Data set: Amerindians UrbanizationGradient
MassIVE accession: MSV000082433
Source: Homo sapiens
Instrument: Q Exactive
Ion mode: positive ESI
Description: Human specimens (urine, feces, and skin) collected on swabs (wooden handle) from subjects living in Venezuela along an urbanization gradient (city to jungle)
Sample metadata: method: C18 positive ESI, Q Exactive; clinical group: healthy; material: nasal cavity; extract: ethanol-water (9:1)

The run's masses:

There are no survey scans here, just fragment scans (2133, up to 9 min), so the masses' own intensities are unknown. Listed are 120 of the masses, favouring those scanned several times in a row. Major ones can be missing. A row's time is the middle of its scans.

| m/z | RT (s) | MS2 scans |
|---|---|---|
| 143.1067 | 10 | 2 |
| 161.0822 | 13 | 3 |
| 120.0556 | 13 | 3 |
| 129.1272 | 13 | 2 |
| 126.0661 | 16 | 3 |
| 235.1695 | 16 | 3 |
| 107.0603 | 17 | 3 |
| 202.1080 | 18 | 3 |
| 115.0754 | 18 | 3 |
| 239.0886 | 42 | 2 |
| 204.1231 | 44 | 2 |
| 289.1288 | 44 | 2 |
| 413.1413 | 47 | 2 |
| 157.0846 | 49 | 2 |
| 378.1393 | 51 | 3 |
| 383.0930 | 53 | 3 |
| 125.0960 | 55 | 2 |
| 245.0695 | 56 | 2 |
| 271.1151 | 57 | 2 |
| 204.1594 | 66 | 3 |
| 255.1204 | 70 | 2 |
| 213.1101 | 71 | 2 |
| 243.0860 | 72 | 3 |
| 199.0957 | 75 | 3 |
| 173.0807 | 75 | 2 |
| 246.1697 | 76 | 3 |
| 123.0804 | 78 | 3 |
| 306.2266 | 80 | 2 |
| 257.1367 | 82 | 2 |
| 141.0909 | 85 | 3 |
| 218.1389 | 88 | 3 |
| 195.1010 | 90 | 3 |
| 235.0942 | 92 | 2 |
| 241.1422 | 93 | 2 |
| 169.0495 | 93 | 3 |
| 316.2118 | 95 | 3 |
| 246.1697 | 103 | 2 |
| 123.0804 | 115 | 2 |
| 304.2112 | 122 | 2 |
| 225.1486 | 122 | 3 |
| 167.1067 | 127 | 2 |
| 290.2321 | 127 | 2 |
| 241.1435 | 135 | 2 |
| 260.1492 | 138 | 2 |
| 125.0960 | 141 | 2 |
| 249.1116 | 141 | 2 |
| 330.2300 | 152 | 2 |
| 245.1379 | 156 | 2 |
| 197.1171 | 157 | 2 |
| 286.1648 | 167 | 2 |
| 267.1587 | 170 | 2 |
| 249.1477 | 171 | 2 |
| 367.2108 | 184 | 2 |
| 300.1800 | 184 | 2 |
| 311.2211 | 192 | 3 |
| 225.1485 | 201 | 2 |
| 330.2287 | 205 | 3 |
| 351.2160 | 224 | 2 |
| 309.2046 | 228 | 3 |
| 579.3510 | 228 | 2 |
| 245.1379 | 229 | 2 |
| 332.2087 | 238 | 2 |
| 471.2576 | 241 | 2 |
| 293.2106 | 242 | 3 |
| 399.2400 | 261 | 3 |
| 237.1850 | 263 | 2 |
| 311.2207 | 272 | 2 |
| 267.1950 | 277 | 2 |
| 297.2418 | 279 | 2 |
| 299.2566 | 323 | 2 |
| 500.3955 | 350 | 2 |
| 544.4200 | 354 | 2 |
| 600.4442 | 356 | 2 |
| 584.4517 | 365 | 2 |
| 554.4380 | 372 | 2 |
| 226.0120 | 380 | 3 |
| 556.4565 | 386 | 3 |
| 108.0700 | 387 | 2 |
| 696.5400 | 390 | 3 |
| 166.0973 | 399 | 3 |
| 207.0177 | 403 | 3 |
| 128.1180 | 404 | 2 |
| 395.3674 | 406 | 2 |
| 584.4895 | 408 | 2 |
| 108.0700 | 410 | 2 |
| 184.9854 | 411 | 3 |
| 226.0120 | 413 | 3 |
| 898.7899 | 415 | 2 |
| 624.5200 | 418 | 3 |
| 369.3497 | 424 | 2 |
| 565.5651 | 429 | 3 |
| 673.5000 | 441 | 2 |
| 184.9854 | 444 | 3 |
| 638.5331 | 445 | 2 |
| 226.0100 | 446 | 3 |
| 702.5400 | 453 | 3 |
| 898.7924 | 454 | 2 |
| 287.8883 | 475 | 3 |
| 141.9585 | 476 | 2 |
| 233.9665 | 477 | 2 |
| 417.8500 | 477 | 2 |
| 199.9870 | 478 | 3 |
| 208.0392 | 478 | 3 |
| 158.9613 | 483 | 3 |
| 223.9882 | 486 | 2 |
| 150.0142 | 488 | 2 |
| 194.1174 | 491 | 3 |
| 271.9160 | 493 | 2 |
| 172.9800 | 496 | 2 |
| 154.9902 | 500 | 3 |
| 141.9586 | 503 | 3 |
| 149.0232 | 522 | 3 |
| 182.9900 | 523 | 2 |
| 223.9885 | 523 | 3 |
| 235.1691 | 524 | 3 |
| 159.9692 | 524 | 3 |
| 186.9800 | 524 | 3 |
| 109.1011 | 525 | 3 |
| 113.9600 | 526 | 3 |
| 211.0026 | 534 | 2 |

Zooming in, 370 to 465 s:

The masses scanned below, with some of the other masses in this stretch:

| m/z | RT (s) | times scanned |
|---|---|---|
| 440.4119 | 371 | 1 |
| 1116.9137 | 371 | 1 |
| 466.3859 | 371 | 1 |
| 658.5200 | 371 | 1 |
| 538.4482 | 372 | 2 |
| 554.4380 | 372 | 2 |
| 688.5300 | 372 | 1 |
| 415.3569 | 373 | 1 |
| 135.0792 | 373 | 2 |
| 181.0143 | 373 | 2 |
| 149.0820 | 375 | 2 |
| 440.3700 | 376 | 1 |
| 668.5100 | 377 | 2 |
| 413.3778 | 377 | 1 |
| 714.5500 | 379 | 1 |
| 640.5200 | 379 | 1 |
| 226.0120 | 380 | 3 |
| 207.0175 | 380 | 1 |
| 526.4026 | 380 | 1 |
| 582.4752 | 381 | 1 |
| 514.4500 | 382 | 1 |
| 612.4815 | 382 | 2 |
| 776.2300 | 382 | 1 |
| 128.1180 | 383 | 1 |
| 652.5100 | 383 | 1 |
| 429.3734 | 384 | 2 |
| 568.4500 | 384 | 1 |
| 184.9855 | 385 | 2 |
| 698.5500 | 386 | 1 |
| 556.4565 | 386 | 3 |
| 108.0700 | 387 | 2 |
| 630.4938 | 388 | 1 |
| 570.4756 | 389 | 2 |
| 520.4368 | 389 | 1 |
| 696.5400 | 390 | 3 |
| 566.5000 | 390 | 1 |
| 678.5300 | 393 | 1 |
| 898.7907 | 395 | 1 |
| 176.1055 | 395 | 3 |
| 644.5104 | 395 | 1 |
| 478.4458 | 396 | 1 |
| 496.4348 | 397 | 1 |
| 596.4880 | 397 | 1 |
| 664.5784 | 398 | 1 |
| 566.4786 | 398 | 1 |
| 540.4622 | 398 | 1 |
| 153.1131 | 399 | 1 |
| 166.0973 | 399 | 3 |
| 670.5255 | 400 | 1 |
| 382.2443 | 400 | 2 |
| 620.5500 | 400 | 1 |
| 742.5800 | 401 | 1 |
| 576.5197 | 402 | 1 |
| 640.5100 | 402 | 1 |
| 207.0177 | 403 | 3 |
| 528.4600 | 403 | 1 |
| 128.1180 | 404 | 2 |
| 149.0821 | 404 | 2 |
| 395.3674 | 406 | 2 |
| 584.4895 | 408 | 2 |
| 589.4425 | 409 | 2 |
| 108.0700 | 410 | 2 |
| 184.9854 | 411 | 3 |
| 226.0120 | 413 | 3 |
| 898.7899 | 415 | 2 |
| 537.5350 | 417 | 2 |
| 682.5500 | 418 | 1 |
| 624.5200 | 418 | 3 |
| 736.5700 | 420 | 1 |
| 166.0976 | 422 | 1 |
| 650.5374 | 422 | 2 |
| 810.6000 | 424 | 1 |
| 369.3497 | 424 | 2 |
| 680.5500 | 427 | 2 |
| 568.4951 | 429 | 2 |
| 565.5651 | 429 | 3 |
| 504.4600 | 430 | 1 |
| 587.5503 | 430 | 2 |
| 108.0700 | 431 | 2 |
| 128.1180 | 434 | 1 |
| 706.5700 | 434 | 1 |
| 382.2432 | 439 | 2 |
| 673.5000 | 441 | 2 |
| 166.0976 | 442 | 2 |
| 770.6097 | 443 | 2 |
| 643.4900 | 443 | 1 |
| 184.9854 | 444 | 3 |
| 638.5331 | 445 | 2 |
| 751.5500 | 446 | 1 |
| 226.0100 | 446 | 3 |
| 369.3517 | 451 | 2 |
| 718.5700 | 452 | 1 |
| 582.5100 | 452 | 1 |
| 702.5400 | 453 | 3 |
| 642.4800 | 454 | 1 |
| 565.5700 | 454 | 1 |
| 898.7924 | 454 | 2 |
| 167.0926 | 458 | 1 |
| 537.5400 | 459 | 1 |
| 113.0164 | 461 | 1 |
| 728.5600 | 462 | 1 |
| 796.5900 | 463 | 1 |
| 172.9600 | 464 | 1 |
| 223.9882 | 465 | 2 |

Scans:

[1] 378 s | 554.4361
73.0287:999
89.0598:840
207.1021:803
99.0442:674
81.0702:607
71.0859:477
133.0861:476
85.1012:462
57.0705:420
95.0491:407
Fragments with one fitting formula: 89.0598 C4H9O2+, 85.1012 C6H13+, 81.0702 C6H9+, 73.0287 C3H5O2+, 71.0859 C5H11+, 57.0705 C4H9+. Often a marker: 89.0598 (polyethylene glycol unit); isomers are possible.

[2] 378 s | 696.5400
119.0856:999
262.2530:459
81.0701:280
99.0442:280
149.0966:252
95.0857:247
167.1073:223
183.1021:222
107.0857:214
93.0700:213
Ion formula probably C40H74NO8+. This scan alone may not settle the call. Confidence 0.73.
Assigned peaks: 81.0701: C6H9+ | 93.0700: C7H9+ | 95.0857: C7H11+ | 99.0442: C5H7O2+ | 107.0857: C8H11+ | 119.0856: C9H11+ | 149.0966: C10H13O+ | 167.1073: C10H15O2+ | 183.1021: C10H15O3+ | 262.2530: C18H32N+

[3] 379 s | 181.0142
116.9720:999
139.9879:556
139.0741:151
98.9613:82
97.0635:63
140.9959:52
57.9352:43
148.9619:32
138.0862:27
Likely inorganic or metal-containing ion. Confidence 0.80.

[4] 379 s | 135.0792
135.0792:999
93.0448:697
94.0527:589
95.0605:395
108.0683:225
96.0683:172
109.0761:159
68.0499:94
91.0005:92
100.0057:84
Precursor loses HCN to 108.0683. Fragments with one fitting formula: 95.0605 C5H7N2+, 93.0448 C5H5N2+, 68.0499 C4H6N+.

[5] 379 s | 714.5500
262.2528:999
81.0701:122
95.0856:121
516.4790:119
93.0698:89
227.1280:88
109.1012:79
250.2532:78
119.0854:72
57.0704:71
A weak lead: HexCer 34:2;O3, C40H75NO9, [M+H]+. Confidence 0.59.
Assigned peaks: 57.0704: C4H9+ | 81.0701: C6H9+ | 93.0698: C7H9+ | 95.0856: C7H11+ | 109.1012: C8H13+ | 119.0854: C9H11+ | 227.1280: C12H19O4+ | 250.2532: C17H32N+ | 262.2528: C18H32N+ | 516.4790: C34H62NO2+

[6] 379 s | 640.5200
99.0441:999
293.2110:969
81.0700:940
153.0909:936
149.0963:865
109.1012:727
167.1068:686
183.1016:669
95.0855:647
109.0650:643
Fragments with one fitting formula: 149.0963 C10H13O+, 109.1012 C8H13+, 95.0855 C7H11+, 81.0700 C6H9+.

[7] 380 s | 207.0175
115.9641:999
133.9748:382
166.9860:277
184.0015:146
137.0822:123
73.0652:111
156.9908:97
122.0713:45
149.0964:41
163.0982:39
Likely inorganic or metal-containing ion. This scan alone may not settle the call. Confidence 0.78.

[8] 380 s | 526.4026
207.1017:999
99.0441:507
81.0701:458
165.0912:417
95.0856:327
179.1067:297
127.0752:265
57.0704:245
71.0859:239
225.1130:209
Fragments with one fitting formula: 95.0856 C7H11+, 81.0701 C6H9+, 71.0859 C5H11+, 57.0704 C4H9+. Ranked ion formulas (unconfirmed): C30H57NO4P+ 0.12.

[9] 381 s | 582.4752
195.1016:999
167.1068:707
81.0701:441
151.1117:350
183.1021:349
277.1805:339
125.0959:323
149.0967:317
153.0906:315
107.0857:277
Fragments with one fitting formula: 149.0967 C10H13O+, 107.0857 C8H11+, 81.0701 C6H9+. Ranked ion formulas (unconfirmed): C34H64NO6+ 0.38.

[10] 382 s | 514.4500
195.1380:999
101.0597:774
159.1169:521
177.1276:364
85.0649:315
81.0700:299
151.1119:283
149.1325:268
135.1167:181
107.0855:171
Fragments with one fitting formula: 159.1169 C12H15+, 149.1325 C11H17+, 135.1167 C10H15+, 107.0855 C8H11+, 81.0700 C6H9+.

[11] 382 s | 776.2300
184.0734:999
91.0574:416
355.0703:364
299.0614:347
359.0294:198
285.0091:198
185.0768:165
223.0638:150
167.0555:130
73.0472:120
Likely siloxane background ion. Confidence 0.95.

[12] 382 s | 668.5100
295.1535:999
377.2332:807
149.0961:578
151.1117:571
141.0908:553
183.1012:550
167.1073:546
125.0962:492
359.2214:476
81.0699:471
Ion formula probably C38H70NO8+. Confidence 0.78.
Assigned peaks: 81.0699: C6H9+ | 141.0908: C8H13O2+ | 149.0961: C10H13O+ | 151.1117: C10H15O+ | 167.1073: C10H15O2+ | 183.1012: C10H15O3+ | 295.1535: C16H23O5+ | 359.2214: C22H31O4+

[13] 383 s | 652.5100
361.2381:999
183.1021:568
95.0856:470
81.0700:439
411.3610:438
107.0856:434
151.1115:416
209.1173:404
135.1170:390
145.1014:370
Fragments with one fitting formula: 145.1014 C11H13+, 135.1170 C10H15+, 107.0856 C8H11+, 95.0856 C7H11+, 81.0700 C6H9+.

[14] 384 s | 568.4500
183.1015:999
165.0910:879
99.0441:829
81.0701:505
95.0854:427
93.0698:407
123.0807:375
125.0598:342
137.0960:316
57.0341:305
Fragments with one fitting formula: 95.0854 C7H11+, 93.0698 C7H9+, 81.0701 C6H9+, 57.0341 C3H5O+.

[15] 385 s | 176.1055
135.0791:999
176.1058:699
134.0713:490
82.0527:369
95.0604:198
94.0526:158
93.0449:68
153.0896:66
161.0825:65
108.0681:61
Unknown.

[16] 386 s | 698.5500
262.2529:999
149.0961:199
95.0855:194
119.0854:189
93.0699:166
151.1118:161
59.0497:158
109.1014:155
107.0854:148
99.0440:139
Fragments with one fitting formula: 119.0854 C9H11+, 109.1014 C8H13+, 107.0854 C8H11+, 95.0855 C7H11+, 93.0699 C7H9+, 59.0497 C3H7O+. Ranked ion formulas (unconfirmed): C47H72NO3+ 0.34.

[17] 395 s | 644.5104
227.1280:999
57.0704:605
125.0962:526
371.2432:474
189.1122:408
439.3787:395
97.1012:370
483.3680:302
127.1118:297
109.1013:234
C36H70NO8+; most likely C36H66O8 as [M+NH4]+. No structure assigned. Confidence 1.00. Class: Glycerolipids.
Assigned peaks: 57.0704: C4H9+ | 97.1012: C7H13+ | 109.1013: C8H13+ | 127.1118: C8H15O+ | 189.1122: C9H17O4+ | 227.1280: C12H19O4+ | 371.2432: C20H35O6+ | 439.3787: C27H51O4+ | 483.3680: C28H51O6+

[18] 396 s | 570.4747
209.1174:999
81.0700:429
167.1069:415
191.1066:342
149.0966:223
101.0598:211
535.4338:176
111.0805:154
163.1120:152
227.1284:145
Ion formula probably C33H64NO6+. Another ion of the same compound would help confirm this. Confidence 0.54.
Assigned peaks: 81.0700: C6H9+ | 101.0598: C5H9O2+ | 111.0805: C7H11O+ | 149.0966: C10H13O+ | 163.1120: C11H15O+ | 167.1069: C10H15O2+ | 191.1066: C12H15O2+ | 209.1174: C12H17O3+ | 227.1284: C12H19O4+ | 535.4338: C33H59O5+ (H2O + NH3 lost)

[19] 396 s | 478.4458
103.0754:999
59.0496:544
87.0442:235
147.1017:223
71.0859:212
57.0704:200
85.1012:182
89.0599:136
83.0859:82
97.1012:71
Fragments with one fitting formula: 97.1012 C7H13+, 89.0599 C4H9O2+, 87.0442 C4H7O2+, 85.1012 C6H13+, 83.0859 C6H11+, 71.0859 C5H11+, 59.0496 C3H7O+, 57.0704 C4H9+.

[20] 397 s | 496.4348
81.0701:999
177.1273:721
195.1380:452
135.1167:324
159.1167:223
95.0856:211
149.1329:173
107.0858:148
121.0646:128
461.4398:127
Ion formula probably C30H58NO4+. Confidence 0.53.
Assigned peaks: 81.0701: C6H9+ | 95.0856: C7H11+ | 107.0858: C8H11+ | 121.0646: C8H9O+ | 135.1167: C10H15+ | 149.1329: C11H17+ | 159.1167: C12H15+ | 177.1273: C12H17O+ | 195.1380: C12H19O2+

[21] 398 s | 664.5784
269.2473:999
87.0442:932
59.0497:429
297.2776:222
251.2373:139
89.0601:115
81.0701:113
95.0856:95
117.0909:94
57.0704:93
Fragments with one fitting formula: 95.0856 C7H11+, 89.0601 C4H9O2+, 87.0442 C4H7O2+, 81.0701 C6H9+, 59.0497 C3H7O+, 57.0704 C4H9+.

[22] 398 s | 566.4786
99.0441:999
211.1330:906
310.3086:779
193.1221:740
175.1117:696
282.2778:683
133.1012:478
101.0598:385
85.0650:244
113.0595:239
Fragments with one fitting formula: 85.0650 C5H9O+.

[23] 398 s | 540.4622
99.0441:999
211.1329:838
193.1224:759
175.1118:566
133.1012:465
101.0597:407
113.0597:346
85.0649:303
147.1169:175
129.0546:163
Ion formula probably C32H62NO5+. Confidence 0.58.
Assigned peaks: 85.0649: C5H9O+ | 99.0441: C5H7O2+ | 101.0597: C5H9O2+ | 113.0597: C6H9O2+ | 129.0546: C6H9O3+ | 147.1169: C11H15+ | 175.1118: C12H15O+ | 193.1224: C12H17O2+ | 211.1329: C12H19O3+

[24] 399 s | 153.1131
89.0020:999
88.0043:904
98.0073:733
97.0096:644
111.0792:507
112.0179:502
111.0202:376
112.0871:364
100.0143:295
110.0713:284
Ion formula probably C7H13N4+. Much of the strong signal is not assigned to this ion.

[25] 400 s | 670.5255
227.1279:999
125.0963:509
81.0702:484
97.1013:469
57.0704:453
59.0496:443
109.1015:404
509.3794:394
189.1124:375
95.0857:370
Ion formula probably C38H72NO8+. Another ion of the same compound would help confirm this. Confidence 0.52.
Assigned peaks: 57.0704: C4H9+ | 59.0496: C3H7O+ | 81.0702: C6H9+ | 95.0857: C7H11+ | 97.1013: C7H13+ | 109.1015: C8H13+ | 189.1124: C9H17O4+ | 227.1279: C12H19O4+

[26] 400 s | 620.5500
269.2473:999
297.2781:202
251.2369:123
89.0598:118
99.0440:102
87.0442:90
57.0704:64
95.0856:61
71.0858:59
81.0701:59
Fragments with one fitting formula: 95.0856 C7H11+, 89.0598 C4H9O2+, 87.0442 C4H7O2+, 81.0701 C6H9+, 71.0858 C5H11+, 57.0704 C4H9+.

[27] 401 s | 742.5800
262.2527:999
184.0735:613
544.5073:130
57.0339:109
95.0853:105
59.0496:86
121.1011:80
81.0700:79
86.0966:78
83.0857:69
Fragments with one fitting formula: 95.0853 C7H11+, 86.0966 C5H12N+, 83.0857 C6H11+, 81.0700 C6H9+, 59.0496 C3H7O+, 57.0339 C3H5O+.

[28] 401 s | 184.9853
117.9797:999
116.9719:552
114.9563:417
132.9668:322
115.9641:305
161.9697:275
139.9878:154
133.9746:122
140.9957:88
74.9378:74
Likely inorganic or metal-containing ion. Confidence 0.80.

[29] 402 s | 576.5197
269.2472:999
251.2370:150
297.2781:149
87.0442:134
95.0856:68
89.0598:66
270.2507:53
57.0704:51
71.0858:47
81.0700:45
Ranked ion formulas (unconfirmed): C33H70NO6+ 0.76. The first would be C33H66O6 as [M+NH4]+. If C33H70NO6+: fragments: 297.2781 C19H37O2+, 269.2472 C17H33O2+, 251.2370 C17H31O+, 95.0856 C7H11+, 87.0442 C4H7O2+, 81.0700 C6H9+, 71.0858 C5H11+, 57.0704 C4H9+.

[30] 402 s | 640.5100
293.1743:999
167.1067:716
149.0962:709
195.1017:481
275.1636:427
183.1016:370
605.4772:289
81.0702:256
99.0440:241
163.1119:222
Ion formula probably C37H70NO7+. This scan alone may not settle the call. Confidence 0.63.
Assigned peaks: 81.0702: C6H9+ | 99.0440: C5H7O2+ | 149.0962: C10H13O+ | 163.1119: C11H15O+ | 167.1067: C10H15O2+ | 183.1016: C10H15O3+ | 195.1017: C11H15O3+ | 275.1636: C17H23O3+ | 293.1743: C17H25O4+ | 605.4772: C37H65O6+ (H2O + NH3 lost)

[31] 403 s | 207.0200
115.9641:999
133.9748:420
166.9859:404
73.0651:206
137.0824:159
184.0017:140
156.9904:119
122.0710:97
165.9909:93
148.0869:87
Not annotated.

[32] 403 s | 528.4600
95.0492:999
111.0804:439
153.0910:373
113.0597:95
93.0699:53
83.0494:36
Ranked ion formulas (unconfirmed): C31H62NO5+ 0.74. If C31H62NO5+: peaks explained: 153.0910 C9H13O2+, 113.0597 C6H9O2+, 111.0804 C7H11O+, 95.0492 C6H7O+, 93.0699 C7H9+.

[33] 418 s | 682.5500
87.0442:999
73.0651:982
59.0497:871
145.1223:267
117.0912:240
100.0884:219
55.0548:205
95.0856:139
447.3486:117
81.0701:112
Fragments with one fitting formula: 95.0856 C7H11+, 87.0442 C4H7O2+, 81.0701 C6H9+, 73.0651 C4H9O+, 59.0497 C3H7O+, 55.0548 C4H7+.

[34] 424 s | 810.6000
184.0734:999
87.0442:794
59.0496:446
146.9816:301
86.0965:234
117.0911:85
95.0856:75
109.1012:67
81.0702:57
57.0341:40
[M+H]+ of PC 38:4, C46H84NO8P. Confidence 0.91.
Assigned peaks: 59.0496: C3H7O+ | 81.0702: C6H9+ | 86.0965: C5H12N+ | 87.0442: C4H7O2+ | 95.0856: C7H11+ | 109.1012: C8H13+ | 117.0911: C6H13O2+ | 184.0734: C5H15NO4P+

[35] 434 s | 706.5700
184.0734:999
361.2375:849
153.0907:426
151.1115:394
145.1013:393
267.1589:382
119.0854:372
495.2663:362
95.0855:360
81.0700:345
ether phosphatidylcholine; PC O-31:0; C39H80NO7P; [M+H]+. Sum composition; the individual chains are not resolved.
Assigned peaks: 81.0700: C6H9+ | 95.0855: C7H11+ | 119.0854: C9H11+ | 145.1013: C11H13+ | 151.1115: C10H15O+ | 153.0907: C9H13O2+ | 184.0734: C5H15NO4P+ | 267.1589: C15H23O4+ | 361.2375: C22H33O4+

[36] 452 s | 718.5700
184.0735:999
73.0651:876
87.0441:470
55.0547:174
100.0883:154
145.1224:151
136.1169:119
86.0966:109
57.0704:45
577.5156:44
ether phosphatidylcholine; PC O-32:1; C40H80NO7P; [M+H]+.
Assigned peaks: 55.0547: C4H7+ | 57.0704: C4H9+ | 73.0651: C4H9O+ | 86.0966: C5H12N+ | 87.0441: C4H7O2+ | 145.1224: C8H17O2+ | 184.0735: C5H15NO4P+

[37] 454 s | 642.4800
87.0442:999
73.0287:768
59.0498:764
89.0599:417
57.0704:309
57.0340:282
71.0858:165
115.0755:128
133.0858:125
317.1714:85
C32H68NO11+; most likely C32H64O11 as [M+NH4]+. No structure assigned. This scan alone may not settle the call. Confidence 0.79.
Assigned peaks: 57.0340: C3H5O+ | 57.0704: C4H9+ | 59.0498: C3H7O+ | 71.0858: C5H11+ | 73.0287: C3H5O2+ | 87.0442: C4H7O2+ | 89.0599: C4H9O2+ | 115.0755: C6H11O2+
Possible structures for C32H64O11 [M+NH4]+ (probability): CCCCCCCCCCCCCOCCOCCOCCOCCOCCOCCOCCOCCOCCOC=O (in silico), p=0.11 | CCCCCCCCCCCCCOCCOCCOCCOCCOCCOCCOCCOCCOCCC(=O)O, p=0.04 | something else, p=0.85

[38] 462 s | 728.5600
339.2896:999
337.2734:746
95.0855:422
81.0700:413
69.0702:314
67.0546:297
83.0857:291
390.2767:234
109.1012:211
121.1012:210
C41H79NO7P+; most likely C41H78NO7P as [M+H]+. No structure assigned. Confidence 0.95. Class: Glycerophospholipids.
Assigned peaks: 67.0546: C5H7+ | 69.0702: C5H9+ | 81.0700: C6H9+ | 83.0857: C6H11+ | 95.0855: C7H11+ | 109.1012: C8H13+ | 337.2734: C21H37O3+ | 339.2896: C21H39O3+ | 390.2767: C20H41NO4P+

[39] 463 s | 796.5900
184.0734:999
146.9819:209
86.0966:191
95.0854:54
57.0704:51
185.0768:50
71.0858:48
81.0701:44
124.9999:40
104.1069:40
Ion formula probably C45H83NO8P+.
Assigned peaks: 57.0704: C4H9+ | 71.0858: C5H11+ | 81.0701: C6H9+ | 86.0966: C5H12N+ | 95.0854: C7H11+ | 184.0734: C5H15NO4P+

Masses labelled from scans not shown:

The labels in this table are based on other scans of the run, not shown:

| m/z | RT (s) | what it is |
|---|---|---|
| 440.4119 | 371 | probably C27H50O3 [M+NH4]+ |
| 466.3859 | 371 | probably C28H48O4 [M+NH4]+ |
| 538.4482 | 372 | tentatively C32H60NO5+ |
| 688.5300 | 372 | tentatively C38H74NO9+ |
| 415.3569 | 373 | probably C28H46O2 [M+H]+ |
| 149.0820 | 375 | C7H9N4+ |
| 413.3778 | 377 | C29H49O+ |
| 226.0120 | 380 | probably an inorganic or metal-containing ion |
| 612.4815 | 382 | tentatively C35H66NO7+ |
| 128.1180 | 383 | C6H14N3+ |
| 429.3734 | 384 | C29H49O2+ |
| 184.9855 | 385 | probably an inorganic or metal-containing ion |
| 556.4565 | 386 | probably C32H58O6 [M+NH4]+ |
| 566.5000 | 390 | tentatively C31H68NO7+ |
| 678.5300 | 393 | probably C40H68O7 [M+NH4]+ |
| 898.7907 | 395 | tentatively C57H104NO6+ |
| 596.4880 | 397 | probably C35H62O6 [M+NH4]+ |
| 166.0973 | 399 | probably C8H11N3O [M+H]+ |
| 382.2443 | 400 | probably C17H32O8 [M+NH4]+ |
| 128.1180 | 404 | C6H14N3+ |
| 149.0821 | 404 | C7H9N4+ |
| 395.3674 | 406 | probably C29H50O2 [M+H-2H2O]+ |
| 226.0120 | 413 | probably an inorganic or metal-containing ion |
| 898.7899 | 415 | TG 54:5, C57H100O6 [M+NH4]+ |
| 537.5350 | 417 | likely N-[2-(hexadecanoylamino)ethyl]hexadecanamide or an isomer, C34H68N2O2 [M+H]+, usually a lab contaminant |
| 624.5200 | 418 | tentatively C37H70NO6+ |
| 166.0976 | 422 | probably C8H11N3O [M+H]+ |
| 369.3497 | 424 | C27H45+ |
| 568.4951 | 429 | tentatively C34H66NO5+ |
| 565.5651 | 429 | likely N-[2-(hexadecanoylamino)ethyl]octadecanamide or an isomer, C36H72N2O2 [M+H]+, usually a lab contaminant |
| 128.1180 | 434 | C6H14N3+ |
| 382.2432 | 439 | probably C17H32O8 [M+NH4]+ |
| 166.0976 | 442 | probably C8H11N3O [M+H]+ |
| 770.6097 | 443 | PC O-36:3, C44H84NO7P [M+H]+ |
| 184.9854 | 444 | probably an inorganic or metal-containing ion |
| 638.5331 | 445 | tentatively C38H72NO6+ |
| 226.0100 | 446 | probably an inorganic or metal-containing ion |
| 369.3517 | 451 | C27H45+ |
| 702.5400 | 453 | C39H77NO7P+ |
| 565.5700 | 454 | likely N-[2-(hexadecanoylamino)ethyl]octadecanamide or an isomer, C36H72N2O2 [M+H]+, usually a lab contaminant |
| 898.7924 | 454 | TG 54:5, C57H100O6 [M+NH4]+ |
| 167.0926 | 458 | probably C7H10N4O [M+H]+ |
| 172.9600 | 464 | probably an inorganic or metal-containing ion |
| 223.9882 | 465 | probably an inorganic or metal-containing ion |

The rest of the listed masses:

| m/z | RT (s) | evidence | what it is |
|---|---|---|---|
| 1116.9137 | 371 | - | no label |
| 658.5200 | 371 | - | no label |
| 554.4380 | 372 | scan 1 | no label |
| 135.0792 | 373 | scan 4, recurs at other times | no label (perhaps background, or a peak's tail) |
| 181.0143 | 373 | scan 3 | probably an inorganic or metal-containing ion |
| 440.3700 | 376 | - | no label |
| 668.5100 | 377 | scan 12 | tentatively C38H70NO8+ |
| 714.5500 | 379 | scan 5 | tentatively HexCer 34:2;O3, C40H75NO9 [M+H]+ |
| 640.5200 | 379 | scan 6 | no label |
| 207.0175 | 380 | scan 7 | probably an inorganic or metal-containing ion |
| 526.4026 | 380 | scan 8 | no label |
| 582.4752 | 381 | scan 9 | no label |
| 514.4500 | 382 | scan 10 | no label |
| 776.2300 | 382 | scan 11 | probably a siloxane background ion |
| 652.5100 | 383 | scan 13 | no label |
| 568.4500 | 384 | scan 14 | no label |
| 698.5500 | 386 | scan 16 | no label |
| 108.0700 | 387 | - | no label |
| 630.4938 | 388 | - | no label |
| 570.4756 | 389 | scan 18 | tentatively C33H64NO6+ |
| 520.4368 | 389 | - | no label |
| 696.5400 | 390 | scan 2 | tentatively C40H74NO8+ |
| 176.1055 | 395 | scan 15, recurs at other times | no label (perhaps background, or a peak's tail) |
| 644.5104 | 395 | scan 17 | probably C36H66O8 [M+NH4]+ |
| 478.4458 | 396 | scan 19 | no label |
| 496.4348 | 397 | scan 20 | tentatively C30H58NO4+ |
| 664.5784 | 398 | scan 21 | no label |
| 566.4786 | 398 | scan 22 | no label |
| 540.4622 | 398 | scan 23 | tentatively C32H62NO5+ |
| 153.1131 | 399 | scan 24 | tentatively C7H13N4+ (the spectrum may be mixed) |
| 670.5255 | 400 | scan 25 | tentatively C38H72NO8+ |
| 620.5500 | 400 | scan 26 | no label |
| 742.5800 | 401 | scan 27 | no label |
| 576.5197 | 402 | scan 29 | no label |
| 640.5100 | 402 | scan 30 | tentatively C37H70NO7+ |
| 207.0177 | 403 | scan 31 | no label |
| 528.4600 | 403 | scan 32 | no label |
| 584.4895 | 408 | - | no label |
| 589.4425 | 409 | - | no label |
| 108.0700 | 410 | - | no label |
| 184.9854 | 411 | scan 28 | probably an inorganic or metal-containing ion |
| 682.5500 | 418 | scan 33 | no label |
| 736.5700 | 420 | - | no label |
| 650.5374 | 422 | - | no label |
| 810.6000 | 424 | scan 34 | PC 38:4, C46H84NO8P [M+H]+ |
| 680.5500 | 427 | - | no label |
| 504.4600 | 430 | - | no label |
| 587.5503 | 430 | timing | probably [M+Na]+ of the molecule that gives 565.5651 (likely N-[2-(hexadecanoylamino)ethyl]octadecanamide or an isomer), usually a lab contaminant |
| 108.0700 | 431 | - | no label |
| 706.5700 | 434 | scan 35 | PC O-31:0, C39H80NO7P [M+H]+ |
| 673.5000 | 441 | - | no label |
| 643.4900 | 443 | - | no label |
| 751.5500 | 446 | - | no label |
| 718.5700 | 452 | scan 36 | PC O-32:1, C40H80NO7P [M+H]+ |
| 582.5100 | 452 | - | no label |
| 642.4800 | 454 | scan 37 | probably C32H64O11 [M+NH4]+ |
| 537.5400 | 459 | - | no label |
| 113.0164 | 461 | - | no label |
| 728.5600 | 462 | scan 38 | probably C41H78NO7P [M+H]+ |
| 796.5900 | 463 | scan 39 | tentatively C45H83NO8P+ |

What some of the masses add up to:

- At 429 s, 2 masses probably come from one molecule, likely N-[2-(hexadecanoylamino)ethyl]octadecanamide or an isomer (C36H72N2O2), usually a lab contaminant: 565.5651 [M+H]+ and 587.5503 [M+Na]+.